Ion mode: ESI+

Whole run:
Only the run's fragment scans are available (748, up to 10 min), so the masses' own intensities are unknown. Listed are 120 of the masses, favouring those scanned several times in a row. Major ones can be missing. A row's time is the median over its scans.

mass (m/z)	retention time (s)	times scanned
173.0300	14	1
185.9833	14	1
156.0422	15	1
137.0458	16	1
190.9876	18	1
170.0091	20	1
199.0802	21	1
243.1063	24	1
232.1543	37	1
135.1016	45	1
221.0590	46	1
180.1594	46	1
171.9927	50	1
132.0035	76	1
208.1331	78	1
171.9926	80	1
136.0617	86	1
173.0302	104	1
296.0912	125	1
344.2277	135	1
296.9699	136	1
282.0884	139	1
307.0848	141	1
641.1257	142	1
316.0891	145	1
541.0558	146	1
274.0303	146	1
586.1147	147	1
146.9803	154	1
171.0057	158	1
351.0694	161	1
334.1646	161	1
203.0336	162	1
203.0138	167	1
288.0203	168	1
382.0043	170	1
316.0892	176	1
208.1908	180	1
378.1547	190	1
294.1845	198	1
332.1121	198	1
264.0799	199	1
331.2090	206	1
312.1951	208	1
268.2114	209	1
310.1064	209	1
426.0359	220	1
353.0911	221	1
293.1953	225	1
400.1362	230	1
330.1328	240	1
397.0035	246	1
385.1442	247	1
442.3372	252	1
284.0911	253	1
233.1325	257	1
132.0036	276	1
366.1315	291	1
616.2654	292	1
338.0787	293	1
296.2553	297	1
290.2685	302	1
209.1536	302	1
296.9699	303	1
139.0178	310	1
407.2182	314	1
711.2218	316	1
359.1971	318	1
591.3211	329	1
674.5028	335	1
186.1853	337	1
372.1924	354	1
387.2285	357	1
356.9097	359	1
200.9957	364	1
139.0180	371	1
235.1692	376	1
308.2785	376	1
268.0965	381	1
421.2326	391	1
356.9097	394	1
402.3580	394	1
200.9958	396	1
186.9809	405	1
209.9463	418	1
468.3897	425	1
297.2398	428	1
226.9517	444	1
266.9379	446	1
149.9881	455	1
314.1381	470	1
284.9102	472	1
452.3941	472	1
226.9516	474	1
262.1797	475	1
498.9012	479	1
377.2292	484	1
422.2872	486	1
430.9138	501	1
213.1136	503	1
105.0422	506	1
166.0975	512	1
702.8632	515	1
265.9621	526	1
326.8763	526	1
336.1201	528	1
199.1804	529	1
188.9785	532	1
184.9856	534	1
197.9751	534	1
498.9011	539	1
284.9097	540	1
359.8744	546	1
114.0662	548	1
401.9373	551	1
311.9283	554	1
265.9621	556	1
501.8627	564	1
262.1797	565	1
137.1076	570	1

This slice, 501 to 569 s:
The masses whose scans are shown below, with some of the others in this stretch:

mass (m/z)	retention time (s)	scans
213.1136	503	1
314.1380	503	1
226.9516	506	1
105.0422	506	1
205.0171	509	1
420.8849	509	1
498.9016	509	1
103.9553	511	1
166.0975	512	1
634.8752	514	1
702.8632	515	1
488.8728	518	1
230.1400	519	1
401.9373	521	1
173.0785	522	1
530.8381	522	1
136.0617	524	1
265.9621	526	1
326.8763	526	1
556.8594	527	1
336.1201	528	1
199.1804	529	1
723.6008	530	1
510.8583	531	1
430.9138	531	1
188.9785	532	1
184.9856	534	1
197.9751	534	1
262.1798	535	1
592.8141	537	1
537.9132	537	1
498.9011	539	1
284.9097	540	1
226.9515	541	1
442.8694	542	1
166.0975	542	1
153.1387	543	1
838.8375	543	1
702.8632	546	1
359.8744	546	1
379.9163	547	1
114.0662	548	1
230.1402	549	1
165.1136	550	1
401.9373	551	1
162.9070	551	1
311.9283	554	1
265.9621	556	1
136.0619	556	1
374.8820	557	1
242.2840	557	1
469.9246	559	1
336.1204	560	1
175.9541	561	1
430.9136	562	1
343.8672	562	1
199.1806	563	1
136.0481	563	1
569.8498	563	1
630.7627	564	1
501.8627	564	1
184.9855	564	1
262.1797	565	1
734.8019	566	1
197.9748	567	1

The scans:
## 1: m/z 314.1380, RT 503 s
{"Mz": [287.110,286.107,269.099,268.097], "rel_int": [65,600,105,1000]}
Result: Likely Coumarin 314, CCOC(=O)c1cc2cc3c4c(c2oc1=O)CCCN4CCC3 or a close isomer (C18H19NO4, [M+H]+). Confidence 0.84. Class: Coumarins and derivatives.
Ranked candidates for C18H19NO4 [M+H]+: Coumarin 314, CCOC(=O)c1cc2cc3c4c(c2oc1=O)CCCN4CCC3: 0.47; other: 0.53
Peaks: 268.097 C16H14NO3+ (C2H6O lost); 286.107 C16H16NO4+ (C2H4 lost)

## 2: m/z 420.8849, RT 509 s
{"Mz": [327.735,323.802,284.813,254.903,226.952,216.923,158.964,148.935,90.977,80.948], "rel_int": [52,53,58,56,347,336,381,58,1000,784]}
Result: Likely inorganic or metal-containing ion. Confidence 0.80.

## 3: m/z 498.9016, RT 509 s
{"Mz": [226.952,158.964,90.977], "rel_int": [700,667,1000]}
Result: Likely salt cluster ion. Confidence 0.96.

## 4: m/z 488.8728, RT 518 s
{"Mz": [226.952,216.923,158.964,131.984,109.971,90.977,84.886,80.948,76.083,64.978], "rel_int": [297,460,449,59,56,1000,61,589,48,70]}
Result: Likely inorganic or metal-containing ion. Confidence 0.80.

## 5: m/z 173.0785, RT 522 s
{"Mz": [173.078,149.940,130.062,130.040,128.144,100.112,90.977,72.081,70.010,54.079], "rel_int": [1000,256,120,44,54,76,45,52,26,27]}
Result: Tentative composition C6H14NaO4+. This ion alone may not settle the call.

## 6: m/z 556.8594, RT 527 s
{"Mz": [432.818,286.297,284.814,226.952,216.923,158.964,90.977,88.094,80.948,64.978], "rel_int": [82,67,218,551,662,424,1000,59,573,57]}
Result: Likely inorganic or metal-containing ion. Confidence 0.80.

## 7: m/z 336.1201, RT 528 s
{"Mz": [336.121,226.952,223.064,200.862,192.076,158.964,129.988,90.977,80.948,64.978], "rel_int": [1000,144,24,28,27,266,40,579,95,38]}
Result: Ion formula C18H19NNaO4+; adduct and structure open. This ion alone may not settle the call.

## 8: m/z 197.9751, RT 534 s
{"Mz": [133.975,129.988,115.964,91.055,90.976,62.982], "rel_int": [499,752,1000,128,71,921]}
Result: Likely inorganic or metal-containing ion. Confidence 0.80.

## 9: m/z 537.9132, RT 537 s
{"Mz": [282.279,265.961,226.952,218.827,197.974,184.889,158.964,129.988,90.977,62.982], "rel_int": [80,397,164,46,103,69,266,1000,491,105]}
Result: Likely inorganic or metal-containing ion. Confidence 0.80.

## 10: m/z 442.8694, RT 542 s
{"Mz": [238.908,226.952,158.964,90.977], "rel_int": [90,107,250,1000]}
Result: Likely inorganic or metal-containing ion. Confidence 0.80.

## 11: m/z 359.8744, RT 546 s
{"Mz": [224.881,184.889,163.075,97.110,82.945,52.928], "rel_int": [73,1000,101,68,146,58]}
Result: Likely inorganic or metal-containing ion. Confidence 0.80.

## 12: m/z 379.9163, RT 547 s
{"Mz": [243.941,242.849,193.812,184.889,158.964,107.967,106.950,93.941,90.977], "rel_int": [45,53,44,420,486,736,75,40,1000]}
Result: Likely inorganic or metal-containing ion. Confidence 0.80.

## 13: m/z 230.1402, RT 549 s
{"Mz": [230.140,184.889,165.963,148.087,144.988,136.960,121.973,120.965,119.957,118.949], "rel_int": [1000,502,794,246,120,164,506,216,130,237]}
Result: Tentative composition C12H16N5+. This spectrum alone may not be enough to confirm it. Some main peaks are unassigned, so the spectrum may be mixed.

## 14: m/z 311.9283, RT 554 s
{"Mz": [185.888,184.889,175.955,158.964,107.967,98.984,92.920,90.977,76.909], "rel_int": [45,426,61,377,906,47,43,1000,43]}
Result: Likely inorganic or metal-containing ion. Confidence 0.80.

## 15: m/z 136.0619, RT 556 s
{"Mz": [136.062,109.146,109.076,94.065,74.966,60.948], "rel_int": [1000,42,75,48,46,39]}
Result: Tentative composition C5H6N5+.

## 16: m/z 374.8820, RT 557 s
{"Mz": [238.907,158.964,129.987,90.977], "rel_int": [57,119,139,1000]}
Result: Likely inorganic or metal-containing ion. Confidence 0.80.

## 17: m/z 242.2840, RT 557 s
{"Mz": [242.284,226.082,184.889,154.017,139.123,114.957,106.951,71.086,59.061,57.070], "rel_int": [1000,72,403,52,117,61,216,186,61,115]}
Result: Ion formula C16H36N+; adduct and structure open. A better scan would help confirm this.

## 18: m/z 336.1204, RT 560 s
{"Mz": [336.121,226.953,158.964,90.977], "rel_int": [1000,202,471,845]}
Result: Ion formula C18H19NNaO4+; adduct and structure open. This ion alone may not settle the call. Some main peaks are unassigned, so the spectrum may be mixed.

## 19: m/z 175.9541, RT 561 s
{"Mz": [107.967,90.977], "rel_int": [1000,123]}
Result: Probably not a sample metabolite as such: salt cluster ion, CHNO5Na3+. Confidence 0.96.

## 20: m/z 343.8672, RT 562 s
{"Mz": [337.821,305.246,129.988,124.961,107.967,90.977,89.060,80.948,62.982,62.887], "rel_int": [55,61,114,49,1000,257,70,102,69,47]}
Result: Likely inorganic or metal-containing ion. Confidence 0.80.

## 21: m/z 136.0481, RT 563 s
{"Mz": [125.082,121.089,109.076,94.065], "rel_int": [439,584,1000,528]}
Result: Ion formula C4H7N3NaO+; adduct and structure open. This ion alone may not settle the call.

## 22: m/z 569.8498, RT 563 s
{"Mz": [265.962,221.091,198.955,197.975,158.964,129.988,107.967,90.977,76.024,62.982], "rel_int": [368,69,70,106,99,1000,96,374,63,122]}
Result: Likely inorganic or metal-containing ion. Confidence 0.80.

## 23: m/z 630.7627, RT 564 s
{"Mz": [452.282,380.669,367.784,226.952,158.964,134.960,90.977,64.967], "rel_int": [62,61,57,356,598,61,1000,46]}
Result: Likely inorganic or metal-containing ion. Confidence 0.80.

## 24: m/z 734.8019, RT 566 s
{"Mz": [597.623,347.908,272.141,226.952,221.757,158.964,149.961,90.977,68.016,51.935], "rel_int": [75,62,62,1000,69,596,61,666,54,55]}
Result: Probably not a sample metabolite as such: salt cluster ion, C8H4O10Cl2F12Na6K+. Confidence 0.60.

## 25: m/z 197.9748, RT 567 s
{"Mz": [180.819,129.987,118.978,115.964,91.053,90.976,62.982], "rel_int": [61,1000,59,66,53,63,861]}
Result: Likely inorganic or metal-containing ion. A better scan would help confirm this. Confidence 0.78.

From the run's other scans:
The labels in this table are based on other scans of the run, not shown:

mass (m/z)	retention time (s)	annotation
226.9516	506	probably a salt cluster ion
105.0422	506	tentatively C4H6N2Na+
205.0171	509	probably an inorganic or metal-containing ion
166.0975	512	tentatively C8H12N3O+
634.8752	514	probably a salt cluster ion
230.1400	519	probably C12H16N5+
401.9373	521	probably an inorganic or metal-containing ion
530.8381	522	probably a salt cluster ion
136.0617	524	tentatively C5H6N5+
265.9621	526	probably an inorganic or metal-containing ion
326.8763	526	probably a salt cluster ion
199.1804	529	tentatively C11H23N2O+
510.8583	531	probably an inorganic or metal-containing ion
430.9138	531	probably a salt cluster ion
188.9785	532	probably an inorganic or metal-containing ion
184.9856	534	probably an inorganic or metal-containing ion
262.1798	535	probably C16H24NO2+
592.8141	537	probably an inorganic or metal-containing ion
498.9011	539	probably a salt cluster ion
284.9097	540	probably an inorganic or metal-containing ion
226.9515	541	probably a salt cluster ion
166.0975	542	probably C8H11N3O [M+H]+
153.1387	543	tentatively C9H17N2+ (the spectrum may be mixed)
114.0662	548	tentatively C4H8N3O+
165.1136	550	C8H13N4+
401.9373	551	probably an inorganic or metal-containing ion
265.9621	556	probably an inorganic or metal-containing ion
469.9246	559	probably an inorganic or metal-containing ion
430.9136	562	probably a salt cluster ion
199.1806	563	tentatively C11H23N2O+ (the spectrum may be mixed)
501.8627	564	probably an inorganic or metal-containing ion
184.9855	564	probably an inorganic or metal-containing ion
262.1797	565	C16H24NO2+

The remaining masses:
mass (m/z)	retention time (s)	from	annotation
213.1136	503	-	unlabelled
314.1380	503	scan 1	likely Coumarin 314 or an isomer, C18H19NO4 [M+H]+, usually a lab contaminant
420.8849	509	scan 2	probably an inorganic or metal-containing ion
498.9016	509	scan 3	probably a salt cluster ion
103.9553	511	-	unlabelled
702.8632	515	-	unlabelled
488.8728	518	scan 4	probably an inorganic or metal-containing ion
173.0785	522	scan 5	tentatively C6H14NaO4+
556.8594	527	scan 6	probably an inorganic or metal-containing ion
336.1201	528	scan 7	probably C18H19NNaO4+
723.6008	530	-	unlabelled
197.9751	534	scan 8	probably an inorganic or metal-containing ion
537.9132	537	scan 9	probably an inorganic or metal-containing ion
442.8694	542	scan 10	probably an inorganic or metal-containing ion
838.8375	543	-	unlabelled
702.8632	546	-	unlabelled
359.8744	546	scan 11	probably an inorganic or metal-containing ion
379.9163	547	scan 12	probably an inorganic or metal-containing ion
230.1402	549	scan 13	tentatively C12H16N5+ (the spectrum may be mixed)
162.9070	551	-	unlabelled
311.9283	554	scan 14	probably an inorganic or metal-containing ion
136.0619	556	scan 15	tentatively C5H6N5+
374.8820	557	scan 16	probably an inorganic or metal-containing ion
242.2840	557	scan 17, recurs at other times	probably C16H36N+ (perhaps background, or a peak's tail)
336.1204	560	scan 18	probably C18H19NNaO4+ (the spectrum may be mixed)
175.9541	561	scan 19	probably a salt cluster ion
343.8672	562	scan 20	probably an inorganic or metal-containing ion
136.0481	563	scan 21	probably C4H7N3NaO+
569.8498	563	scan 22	probably an inorganic or metal-containing ion
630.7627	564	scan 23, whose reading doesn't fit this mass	unlabelled
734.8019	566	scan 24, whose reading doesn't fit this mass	unlabelled
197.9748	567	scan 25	probably an inorganic or metal-containing ion